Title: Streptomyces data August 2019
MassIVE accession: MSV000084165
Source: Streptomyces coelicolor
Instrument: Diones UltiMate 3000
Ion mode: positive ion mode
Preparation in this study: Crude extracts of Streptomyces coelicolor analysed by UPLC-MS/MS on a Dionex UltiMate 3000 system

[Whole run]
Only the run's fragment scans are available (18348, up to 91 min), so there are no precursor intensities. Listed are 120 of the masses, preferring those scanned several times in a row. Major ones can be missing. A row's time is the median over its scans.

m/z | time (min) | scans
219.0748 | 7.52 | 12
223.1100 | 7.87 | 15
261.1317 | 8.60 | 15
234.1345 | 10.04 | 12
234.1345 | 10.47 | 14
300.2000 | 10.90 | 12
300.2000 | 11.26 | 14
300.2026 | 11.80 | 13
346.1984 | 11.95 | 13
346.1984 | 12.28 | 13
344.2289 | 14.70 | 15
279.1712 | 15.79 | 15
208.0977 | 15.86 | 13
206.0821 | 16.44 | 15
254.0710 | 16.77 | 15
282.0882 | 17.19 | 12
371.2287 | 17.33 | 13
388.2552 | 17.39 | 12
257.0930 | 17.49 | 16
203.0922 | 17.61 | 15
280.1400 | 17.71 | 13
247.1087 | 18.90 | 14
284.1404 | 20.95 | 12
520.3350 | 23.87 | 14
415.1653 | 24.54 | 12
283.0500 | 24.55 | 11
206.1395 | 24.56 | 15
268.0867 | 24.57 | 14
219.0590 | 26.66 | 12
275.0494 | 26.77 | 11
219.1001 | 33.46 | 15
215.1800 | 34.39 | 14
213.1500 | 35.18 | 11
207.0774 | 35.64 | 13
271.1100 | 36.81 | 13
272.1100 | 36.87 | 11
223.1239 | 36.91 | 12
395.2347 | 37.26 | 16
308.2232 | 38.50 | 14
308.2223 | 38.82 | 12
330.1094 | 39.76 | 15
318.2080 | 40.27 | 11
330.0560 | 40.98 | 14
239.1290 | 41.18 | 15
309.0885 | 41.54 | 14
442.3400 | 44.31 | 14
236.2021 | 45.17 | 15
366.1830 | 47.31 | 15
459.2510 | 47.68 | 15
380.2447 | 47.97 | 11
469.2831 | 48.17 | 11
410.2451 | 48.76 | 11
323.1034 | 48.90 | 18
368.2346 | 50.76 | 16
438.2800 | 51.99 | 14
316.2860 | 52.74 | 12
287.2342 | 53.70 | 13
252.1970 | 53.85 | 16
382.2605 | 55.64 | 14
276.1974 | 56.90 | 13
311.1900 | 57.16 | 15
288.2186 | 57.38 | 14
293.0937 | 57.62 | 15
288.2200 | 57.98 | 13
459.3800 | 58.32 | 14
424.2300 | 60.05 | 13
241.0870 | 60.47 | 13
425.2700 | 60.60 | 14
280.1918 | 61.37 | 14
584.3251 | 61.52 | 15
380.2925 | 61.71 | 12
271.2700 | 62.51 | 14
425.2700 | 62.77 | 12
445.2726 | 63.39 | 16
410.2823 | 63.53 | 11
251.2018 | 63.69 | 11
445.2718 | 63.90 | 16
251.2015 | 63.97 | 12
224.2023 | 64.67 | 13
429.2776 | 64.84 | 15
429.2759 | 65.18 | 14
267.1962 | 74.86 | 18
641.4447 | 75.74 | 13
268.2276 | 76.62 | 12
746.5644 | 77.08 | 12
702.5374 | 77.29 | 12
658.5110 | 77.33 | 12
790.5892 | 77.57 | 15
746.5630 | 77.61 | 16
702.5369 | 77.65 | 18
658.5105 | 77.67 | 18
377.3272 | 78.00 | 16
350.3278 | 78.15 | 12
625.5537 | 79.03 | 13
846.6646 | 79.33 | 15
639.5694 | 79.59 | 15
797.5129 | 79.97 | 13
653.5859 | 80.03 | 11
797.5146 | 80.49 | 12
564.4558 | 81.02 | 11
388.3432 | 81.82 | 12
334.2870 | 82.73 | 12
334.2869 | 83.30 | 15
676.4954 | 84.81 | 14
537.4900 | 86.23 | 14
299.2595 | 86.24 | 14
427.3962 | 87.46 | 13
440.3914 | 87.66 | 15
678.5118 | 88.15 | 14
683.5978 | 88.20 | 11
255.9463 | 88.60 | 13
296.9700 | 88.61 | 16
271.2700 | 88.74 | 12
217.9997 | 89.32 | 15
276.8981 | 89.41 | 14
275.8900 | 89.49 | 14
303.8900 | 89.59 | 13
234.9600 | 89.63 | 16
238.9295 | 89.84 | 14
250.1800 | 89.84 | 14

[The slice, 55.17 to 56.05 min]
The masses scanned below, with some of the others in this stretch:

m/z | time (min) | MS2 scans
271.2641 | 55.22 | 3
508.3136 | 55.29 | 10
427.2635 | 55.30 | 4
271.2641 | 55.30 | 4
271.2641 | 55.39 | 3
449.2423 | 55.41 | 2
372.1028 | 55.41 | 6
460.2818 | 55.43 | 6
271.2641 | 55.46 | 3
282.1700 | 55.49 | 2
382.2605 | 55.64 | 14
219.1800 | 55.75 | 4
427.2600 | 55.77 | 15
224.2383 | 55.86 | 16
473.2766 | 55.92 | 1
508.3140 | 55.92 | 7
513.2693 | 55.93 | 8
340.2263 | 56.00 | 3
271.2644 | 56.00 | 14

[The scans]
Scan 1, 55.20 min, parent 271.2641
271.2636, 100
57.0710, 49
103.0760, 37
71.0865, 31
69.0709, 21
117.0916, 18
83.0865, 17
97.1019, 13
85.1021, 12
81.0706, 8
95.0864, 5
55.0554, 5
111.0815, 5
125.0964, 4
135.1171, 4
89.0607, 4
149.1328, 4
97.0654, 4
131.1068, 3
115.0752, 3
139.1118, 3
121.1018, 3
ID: C17H35O2+; most likely C17H34O2 as [M+H]+. No structure assigned. (p = 0.98).
Structure candidates for C17H34O2 [M+H]+, most likely first:
- 38% Methyl hexadecanoate, CCCCCCCCCCCCCCCC(=O)OC
- 62% not listed
Assigned peaks:
- 55.0554 C4H7+
- 57.0710 C4H9+
- 69.0709 C5H9+
- 71.0865 C5H11+
- 81.0706 C6H9+
- 83.0865 C6H11+
- 85.1021 C6H13+
- 95.0864 C7H11+
- 97.0654 C6H9O+
- 97.1019 C7H13+
- 103.0760 C5H11O2+
- 111.0815 C7H11O+
- 115.0752 C6H11O2+
- 117.0916 C6H13O2+
- 121.1018 C9H13+
- 125.0964 C8H13O+
- 131.1068 C7H15O2+
- 135.1171 C10H15+
- 139.1118 C9H15O+
- 149.1328 C11H17+
- 271.2636 C17H35O2+ precursor

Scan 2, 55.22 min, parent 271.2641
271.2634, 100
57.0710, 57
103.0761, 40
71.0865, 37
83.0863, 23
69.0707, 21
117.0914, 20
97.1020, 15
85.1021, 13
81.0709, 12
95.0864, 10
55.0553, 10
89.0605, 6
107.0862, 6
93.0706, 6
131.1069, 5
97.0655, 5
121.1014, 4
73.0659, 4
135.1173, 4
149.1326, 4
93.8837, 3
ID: C17H35O2+; most likely C17H34O2 as [M+H]+. No structure assigned. (p = 0.98). Class: Fatty Acyls.
Structure candidates for C17H34O2 [M+H]+, most likely first:
- 38% Methyl hexadecanoate, CCCCCCCCCCCCCCCC(=O)OC
- 62% not listed
Assigned peaks:
- 55.0553 C4H7+
- 57.0710 C4H9+
- 69.0707 C5H9+
- 71.0865 C5H11+
- 73.0659 C4H9O+
- 81.0709 C6H9+
- 83.0863 C6H11+
- 85.1021 C6H13+
- 93.0706 C7H9+
- 95.0864 C7H11+
- 97.0655 C6H9O+
- 97.1020 C7H13+
- 103.0761 C5H11O2+
- 107.0862 C8H11+
- 117.0914 C6H13O2+
- 121.1014 C9H13+
- 131.1069 C7H15O2+
- 135.1173 C10H15+
- 149.1326 C11H17+
- 271.2634 C17H35O2+ precursor

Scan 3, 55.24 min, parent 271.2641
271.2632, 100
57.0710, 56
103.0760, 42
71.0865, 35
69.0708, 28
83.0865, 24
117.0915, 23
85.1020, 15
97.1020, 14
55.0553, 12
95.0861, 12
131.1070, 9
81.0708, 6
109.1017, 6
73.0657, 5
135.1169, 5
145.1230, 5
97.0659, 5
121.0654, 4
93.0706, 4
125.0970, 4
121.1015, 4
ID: C17H35O2+; most likely C17H34O2 as [M+H]+. No structure assigned. (p = 0.99).
Structure candidates for C17H34O2 [M+H]+, most likely first:
- 38% Methyl hexadecanoate, CCCCCCCCCCCCCCCC(=O)OC
- 62% not listed
Assigned peaks:
- 55.0553 C4H7+
- 57.0710 C4H9+
- 69.0708 C5H9+
- 71.0865 C5H11+
- 73.0657 C4H9O+
- 81.0708 C6H9+
- 83.0865 C6H11+
- 85.1020 C6H13+
- 93.0706 C7H9+
- 95.0861 C7H11+
- 97.0659 C6H9O+
- 97.1020 C7H13+
- 103.0760 C5H11O2+
- 109.1017 C8H13+
- 117.0915 C6H13O2+
- 121.1015 C9H13+
- 125.0970 C8H13O+
- 131.1070 C7H15O2+
- 135.1169 C10H15+
- 145.1230 C8H17O2+
- 271.2632 C17H35O2+ precursor

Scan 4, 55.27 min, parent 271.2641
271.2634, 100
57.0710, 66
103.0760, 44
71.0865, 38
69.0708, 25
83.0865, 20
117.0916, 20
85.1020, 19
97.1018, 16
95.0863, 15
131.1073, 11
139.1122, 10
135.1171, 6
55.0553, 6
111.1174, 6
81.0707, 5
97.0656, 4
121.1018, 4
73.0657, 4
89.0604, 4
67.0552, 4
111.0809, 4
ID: C17H35O2+; most likely C17H34O2 as [M+H]+. No structure assigned. (p = 0.98).
Structure candidates for C17H34O2 [M+H]+, most likely first:
- 38% Methyl hexadecanoate, CCCCCCCCCCCCCCCC(=O)OC
- 62% not listed
Assigned peaks:
- 55.0553 C4H7+
- 57.0710 C4H9+
- 67.0552 C5H7+
- 69.0708 C5H9+
- 71.0865 C5H11+
- 73.0657 C4H9O+
- 81.0707 C6H9+
- 83.0865 C6H11+
- 85.1020 C6H13+
- 95.0863 C7H11+
- 97.0656 C6H9O+
- 97.1018 C7H13+
- 103.0760 C5H11O2+
- 111.0809 C7H11O+
- 111.1174 C8H15+
- 117.0916 C6H13O2+
- 121.1018 C9H13+
- 131.1073 C7H15O2+
- 135.1171 C10H15+
- 139.1122 C9H15O+
- 271.2634 C17H35O2+ precursor

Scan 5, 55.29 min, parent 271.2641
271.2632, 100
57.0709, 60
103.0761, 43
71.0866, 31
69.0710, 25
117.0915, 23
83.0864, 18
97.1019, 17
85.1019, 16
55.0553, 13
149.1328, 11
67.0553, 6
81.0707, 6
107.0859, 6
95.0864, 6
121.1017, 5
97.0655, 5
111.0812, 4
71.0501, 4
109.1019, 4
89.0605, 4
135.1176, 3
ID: C17H35O2+; most likely C17H34O2 as [M+H]+. No structure assigned. (p = 0.99).
Structure candidates for C17H34O2 [M+H]+, most likely first:
- 38% Methyl hexadecanoate, CCCCCCCCCCCCCCCC(=O)OC
- 62% not listed
Assigned peaks:
- 55.0553 C4H7+
- 57.0709 C4H9+
- 67.0553 C5H7+
- 69.0710 C5H9+
- 71.0501 C4H7O+
- 71.0866 C5H11+
- 81.0707 C6H9+
- 83.0864 C6H11+
- 85.1019 C6H13+
- 95.0864 C7H11+
- 97.0655 C6H9O+
- 97.1019 C7H13+
- 103.0761 C5H11O2+
- 107.0859 C8H11+
- 109.1019 C8H13+
- 111.0812 C7H11O+
- 117.0915 C6H13O2+
- 121.1017 C9H13+
- 135.1176 C10H15+
- 149.1328 C11H17+
- 271.2632 C17H35O2+ precursor

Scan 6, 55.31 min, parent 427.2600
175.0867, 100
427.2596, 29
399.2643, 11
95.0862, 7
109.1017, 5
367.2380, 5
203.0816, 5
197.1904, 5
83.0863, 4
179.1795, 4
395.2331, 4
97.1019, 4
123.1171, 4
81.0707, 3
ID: Tentative composition C25H35N2O4+. A better scan would help confirm this. (p = 0.74).
Structure candidates for C25H34N2O4 [M+H]+, most likely first:
- 26% CCCCCCCCCCCC1=C(O)C(=O)C=C(Nc2ccc(NC(C)=O)cc2)C1=O
- 74% not listed
Assigned peaks:
- 83.0863 C6H11+
- 95.0862 C7H11+
- 109.1017 C8H13+
- 175.0867 C10H11N2O+
- 179.1795 C13H23+
- 197.1904 C13H25O+
- 427.2596 C25H35N2O4+ precursor

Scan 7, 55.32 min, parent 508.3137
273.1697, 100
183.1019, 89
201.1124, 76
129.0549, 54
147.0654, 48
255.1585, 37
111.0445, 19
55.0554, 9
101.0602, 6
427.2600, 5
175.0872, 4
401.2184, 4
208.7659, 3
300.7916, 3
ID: C24H46NO10+; most likely C24H42O10 as [M+NH4]+. No structure assigned.

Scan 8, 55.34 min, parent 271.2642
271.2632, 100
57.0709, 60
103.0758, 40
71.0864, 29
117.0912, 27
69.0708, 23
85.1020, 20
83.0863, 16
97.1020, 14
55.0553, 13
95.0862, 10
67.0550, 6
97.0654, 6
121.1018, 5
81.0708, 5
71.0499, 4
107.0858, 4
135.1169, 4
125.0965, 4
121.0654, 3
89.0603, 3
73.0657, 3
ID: C17H35O2+; most likely C17H34O2 as [M+H]+. No structure assigned. (p = 0.98).
Structure candidates for C17H34O2 [M+H]+, most likely first:
- 38% Methyl hexadecanoate, CCCCCCCCCCCCCCCC(=O)OC
- 62% not listed
Assigned peaks:
- 55.0553 C4H7+
- 57.0709 C4H9+
- 67.0550 C5H7+
- 69.0708 C5H9+
- 71.0499 C4H7O+
- 71.0864 C5H11+
- 73.0657 C4H9O+
- 81.0708 C6H9+
- 83.0863 C6H11+
- 85.1020 C6H13+
- 95.0862 C7H11+
- 97.0654 C6H9O+
- 97.1020 C7H13+
- 103.0758 C5H11O2+
- 107.0858 C8H11+
- 117.0912 C6H13O2+
- 121.1018 C9H13+
- 125.0965 C8H13O+
- 135.1169 C10H15+
- 271.2632 C17H35O2+ precursor

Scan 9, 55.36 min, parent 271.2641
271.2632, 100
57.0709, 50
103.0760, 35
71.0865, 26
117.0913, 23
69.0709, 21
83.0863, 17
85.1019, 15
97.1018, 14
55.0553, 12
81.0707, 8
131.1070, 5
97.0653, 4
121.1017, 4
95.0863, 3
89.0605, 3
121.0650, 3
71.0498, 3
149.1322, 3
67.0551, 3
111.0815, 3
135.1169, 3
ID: C17H35O2+; most likely C17H34O2 as [M+H]+. No structure assigned. (p = 0.97).
Structure candidates for C17H34O2 [M+H]+, most likely first:
- 38% Methyl hexadecanoate, CCCCCCCCCCCCCCCC(=O)OC
- 62% not listed
Assigned peaks:
- 55.0553 C4H7+
- 57.0709 C4H9+
- 67.0551 C5H7+
- 69.0709 C5H9+
- 71.0498 C4H7O+
- 71.0865 C5H11+
- 81.0707 C6H9+
- 83.0863 C6H11+
- 85.1019 C6H13+
- 95.0863 C7H11+
- 97.0653 C6H9O+
- 97.1018 C7H13+
- 103.0760 C5H11O2+
- 111.0815 C7H11O+
- 117.0913 C6H13O2+
- 121.1017 C9H13+
- 131.1070 C7H15O2+
- 135.1169 C10H15+
- 271.2632 C17H35O2+ precursor

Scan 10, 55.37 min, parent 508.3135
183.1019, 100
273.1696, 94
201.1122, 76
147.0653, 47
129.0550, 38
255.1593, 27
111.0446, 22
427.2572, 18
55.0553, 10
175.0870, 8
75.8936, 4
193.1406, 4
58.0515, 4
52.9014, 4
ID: C24H46NO10+; most likely C24H42O10 as [M+NH4]+. No structure assigned. (p = 0.98).
Structure candidates for C24H42O10 [M+NH4]+, most likely first:
- 16% O=C(CCCCC(=O)OCCCCOC(=O)CCCCC(=O)OCCCCO)OCCCCO
- 84% not listed
Assigned peaks:
- 55.0553 C4H7+
- 111.0446 C6H7O2+
- 129.0550 C6H9O3+
- 147.0653 C6H11O4+
- 183.1019 C10H15O3+
- 427.2572 C19H39O10+

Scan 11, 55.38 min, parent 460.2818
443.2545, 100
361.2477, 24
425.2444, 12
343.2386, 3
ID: Candidate ion formulas, none certain: C21H44NNaO6P+ 0.73; C23H39N3NaO5+ 0.15. The first would be C21H44NO6P as [M+Na]+. Mass differences fit H2O + NH3 to 425.2444.

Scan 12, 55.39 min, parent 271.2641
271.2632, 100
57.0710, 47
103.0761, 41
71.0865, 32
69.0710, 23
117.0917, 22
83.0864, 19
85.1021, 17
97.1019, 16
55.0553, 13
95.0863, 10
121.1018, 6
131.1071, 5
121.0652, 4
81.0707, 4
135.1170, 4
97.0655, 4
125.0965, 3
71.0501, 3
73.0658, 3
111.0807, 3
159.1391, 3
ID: C17H35O2+; most likely C17H34O2 as [M+H]+. No structure assigned. (p = 0.97).
Structure candidates for C17H34O2 [M+H]+, most likely first:
- 38% Methyl hexadecanoate, CCCCCCCCCCCCCCCC(=O)OC
- 62% not listed
Assigned peaks:
- 55.0553 C4H7+
- 57.0710 C4H9+
- 69.0710 C5H9+
- 71.0501 C4H7O+
- 71.0865 C5H11+
- 73.0658 C4H9O+
- 81.0707 C6H9+
- 83.0864 C6H11+
- 85.1021 C6H13+
- 95.0863 C7H11+
- 97.0655 C6H9O+
- 97.1019 C7H13+
- 103.0761 C5H11O2+
- 111.0807 C7H11O+
- 117.0917 C6H13O2+
- 121.1018 C9H13+
- 125.0965 C8H13O+
- 131.1071 C7H15O2+
- 135.1170 C10H15+
- 159.1391 C9H19O2+
- 271.2632 C17H35O2+ precursor

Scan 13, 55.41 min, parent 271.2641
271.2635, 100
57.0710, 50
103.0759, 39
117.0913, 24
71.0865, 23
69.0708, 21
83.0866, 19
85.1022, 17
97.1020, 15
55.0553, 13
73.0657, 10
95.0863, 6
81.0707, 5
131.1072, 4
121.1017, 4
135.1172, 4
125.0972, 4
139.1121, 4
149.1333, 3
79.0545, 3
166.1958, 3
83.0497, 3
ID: C17H35O2+; most likely C17H34O2 as [M+H]+. No structure assigned. (p = 0.97). Class: Fatty Acyls.
Structure candidates for C17H34O2 [M+H]+, most likely first:
- 38% Methyl hexadecanoate, CCCCCCCCCCCCCCCC(=O)OC
- 62% not listed
Assigned peaks:
- 55.0553 C4H7+
- 57.0710 C4H9+
- 69.0708 C5H9+
- 71.0865 C5H11+
- 73.0657 C4H9O+
- 79.0545 C6H7+
- 81.0707 C6H9+
- 83.0497 C5H7O+
- 83.0866 C6H11+
- 85.1022 C6H13+
- 95.0863 C7H11+
- 97.1020 C7H13+
- 103.0759 C5H11O2+
- 117.0913 C6H13O2+
- 121.1017 C9H13+
- 125.0972 C8H13O+
- 131.1072 C7H15O2+
- 135.1172 C10H15+
- 139.1121 C9H15O+
- 149.1333 C11H17+
- 271.2635 C17H35O2+ precursor

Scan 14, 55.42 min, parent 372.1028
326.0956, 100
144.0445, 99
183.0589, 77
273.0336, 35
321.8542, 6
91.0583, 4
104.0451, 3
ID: C18H18N3O4S+; most likely C18H17N3O4S as [M+H]+. No structure assigned. (p = 1.00).
Structure candidates for C18H17N3O4S [M+H]+, most likely first:
- 23% CC(C)C(NC(=O)c1csc(C(=O)c2c[nH]c3ccccc23)n1)C(=O)O (in silico)
- 77% not listed
Assigned peaks:
- 144.0445 C9H6NO+
- 183.0589 C8H11N2OS+
- 273.0336 C13H9N2O3S+

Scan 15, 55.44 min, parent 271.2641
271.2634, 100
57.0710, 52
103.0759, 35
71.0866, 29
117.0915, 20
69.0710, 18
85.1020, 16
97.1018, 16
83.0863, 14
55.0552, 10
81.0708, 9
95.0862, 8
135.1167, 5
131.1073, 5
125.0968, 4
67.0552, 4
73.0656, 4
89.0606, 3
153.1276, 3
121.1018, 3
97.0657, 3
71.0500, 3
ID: C17H35O2+; most likely C17H34O2 as [M+H]+. No structure assigned. (p = 0.99).
Structure candidates for C17H34O2 [M+H]+, most likely first:
- 38% Methyl hexadecanoate, CCCCCCCCCCCCCCCC(=O)OC
- 62% not listed
Assigned peaks:
- 55.0552 C4H7+
- 57.0710 C4H9+
- 67.0552 C5H7+
- 69.0710 C5H9+
- 71.0500 C4H7O+
- 71.0866 C5H11+
- 73.0656 C4H9O+
- 81.0708 C6H9+
- 83.0863 C6H11+
- 85.1020 C6H13+
- 95.0862 C7H11+
- 97.0657 C6H9O+
- 97.1018 C7H13+
- 103.0759 C5H11O2+
- 117.0915 C6H13O2+
- 121.1018 C9H13+
- 125.0968 C8H13O+
- 131.1073 C7H15O2+
- 135.1167 C10H15+
- 271.2634 C17H35O2+ precursor

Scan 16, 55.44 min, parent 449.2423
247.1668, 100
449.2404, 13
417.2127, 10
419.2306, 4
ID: Tentative composition C25H34N2NaO4+. Another ion of the same compound would help confirm this. (p = 0.88).
Assigned peaks:
- 247.1668 C11H23N2O4+
- 449.2404 C25H34N2NaO4+ precursor

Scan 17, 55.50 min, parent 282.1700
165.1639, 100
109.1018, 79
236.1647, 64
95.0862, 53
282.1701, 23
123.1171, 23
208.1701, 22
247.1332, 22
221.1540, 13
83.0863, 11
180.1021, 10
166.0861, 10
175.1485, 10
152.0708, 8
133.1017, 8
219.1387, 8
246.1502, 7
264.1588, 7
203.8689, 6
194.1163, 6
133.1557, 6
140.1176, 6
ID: C15H24NO4+; most likely C15H23NO4 as [M+H]+. No structure assigned. (p = 0.95).
Assigned peaks:
- 83.0863 C6H11+
- 95.0862 C7H11+
- 109.1018 C8H13+
- 123.1171 C9H15+
- 133.1017 C10H13+
- 152.0708 C8H10NO2+
- 165.1639 C12H21+
- 175.1485 C13H19+
- 180.1021 C10H14NO2+
- 208.1701 C13H22NO+
- 219.1387 C14H19O2+
- 221.1540 C14H21O2+
- 246.1502 C15H20NO2+
- 282.1701 C15H24NO4+ precursor

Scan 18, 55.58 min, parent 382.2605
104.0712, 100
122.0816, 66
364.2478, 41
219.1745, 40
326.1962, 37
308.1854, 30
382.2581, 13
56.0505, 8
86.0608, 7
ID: Low-mass fragments fit 122.0816 C4H12NO3+, 104.0712 C4H10NO2+, 86.0608 C4H8NO+.

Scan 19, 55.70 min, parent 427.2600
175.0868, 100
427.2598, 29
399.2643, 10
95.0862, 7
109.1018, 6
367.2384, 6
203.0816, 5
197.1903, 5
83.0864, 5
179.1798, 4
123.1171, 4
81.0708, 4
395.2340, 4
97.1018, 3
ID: Tentative composition C25H35N2O4+. A better scan would help confirm this. (p = 0.74).
Assigned peaks:
- 83.0864 C6H11+
- 95.0862 C7H11+
- 109.1018 C8H13+
- 175.0868 C10H11N2O+
- 179.1798 C13H23+
- 197.1903 C13H25O+
- 427.2598 C25H35N2O4+ precursor

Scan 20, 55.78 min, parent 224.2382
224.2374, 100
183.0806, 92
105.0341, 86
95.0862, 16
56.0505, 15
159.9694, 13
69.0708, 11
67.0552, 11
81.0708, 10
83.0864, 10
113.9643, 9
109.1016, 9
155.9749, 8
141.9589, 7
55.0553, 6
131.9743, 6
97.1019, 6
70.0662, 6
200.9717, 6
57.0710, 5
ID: Tentative composition C15H30N+. Some main peaks are unassigned, so the spectrum may be mixed.

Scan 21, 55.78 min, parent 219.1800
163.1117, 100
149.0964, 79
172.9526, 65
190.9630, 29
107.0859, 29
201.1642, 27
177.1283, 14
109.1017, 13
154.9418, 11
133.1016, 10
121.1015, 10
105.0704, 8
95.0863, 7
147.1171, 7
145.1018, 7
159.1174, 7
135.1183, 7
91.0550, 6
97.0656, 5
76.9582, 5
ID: Not annotated.

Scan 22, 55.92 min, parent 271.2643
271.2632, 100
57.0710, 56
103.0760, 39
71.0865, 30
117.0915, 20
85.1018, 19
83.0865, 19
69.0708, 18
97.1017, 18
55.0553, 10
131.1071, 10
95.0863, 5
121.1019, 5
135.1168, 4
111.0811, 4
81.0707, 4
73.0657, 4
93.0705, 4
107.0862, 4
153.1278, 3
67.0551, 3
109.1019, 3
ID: Low-mass fragments fit 117.0915 C6H13O2+, 103.0760 C5H11O2+, 97.1017 C7H13+, 85.1018 C6H13+, 83.0865 C6H11+, 73.0657 C4H9O+, 71.0865 C5H11+, 69.0708 C5H9+, 67.0551 C5H7+.

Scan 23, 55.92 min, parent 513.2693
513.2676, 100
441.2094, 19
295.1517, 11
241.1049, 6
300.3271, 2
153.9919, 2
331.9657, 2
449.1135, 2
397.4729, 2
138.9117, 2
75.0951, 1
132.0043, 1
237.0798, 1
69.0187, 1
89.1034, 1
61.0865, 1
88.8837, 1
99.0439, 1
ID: Composition C24H42NaO10+; not identified further. Another ion of the same compound would help confirm this.

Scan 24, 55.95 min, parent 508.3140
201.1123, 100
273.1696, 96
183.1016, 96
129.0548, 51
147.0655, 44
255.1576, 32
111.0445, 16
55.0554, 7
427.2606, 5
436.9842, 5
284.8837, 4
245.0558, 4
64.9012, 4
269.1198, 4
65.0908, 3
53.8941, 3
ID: Composition C24H46NO10+; not identified further. Another ion of the same compound would help confirm this.

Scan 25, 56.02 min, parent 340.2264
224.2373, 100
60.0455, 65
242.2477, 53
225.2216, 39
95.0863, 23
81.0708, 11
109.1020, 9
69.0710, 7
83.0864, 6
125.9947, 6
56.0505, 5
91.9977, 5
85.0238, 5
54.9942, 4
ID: Composition C15H35NO5P+; not identified further.

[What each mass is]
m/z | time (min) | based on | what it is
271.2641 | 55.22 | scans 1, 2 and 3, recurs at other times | probably C17H34O2 [M+H]+ (perhaps background, or a peak's tail)
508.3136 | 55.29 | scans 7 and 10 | probably C24H42O10 [M+NH4]+
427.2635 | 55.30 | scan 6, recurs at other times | tentatively C25H35N2O4+ (perhaps background, or a peak's tail)
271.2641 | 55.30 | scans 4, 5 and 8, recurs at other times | probably C17H34O2 [M+H]+ (perhaps background, or a peak's tail)
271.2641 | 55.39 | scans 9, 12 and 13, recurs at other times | probably C17H34O2 [M+H]+ (perhaps background, or a peak's tail)
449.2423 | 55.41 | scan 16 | tentatively C25H34N2NaO4+
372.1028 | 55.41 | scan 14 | probably C18H17N3O4S [M+H]+
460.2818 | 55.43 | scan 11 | unassigned
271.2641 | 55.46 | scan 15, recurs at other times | probably C17H34O2 [M+H]+ (perhaps background, or a peak's tail)
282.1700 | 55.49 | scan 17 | probably C15H23NO4 [M+H]+
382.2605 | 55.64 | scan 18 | unassigned
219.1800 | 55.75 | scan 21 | unassigned
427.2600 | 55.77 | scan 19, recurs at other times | tentatively C25H35N2O4+ (perhaps background, or a peak's tail)
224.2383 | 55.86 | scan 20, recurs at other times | tentatively C15H30N+ (the spectrum may be mixed) (perhaps background, or a peak's tail)
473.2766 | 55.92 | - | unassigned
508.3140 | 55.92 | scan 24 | probably C24H46NO10+
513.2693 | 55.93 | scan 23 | probably C24H42NaO10+
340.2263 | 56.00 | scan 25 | probably C15H35NO5P+
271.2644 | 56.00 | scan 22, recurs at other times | unassigned (perhaps background, or a peak's tail)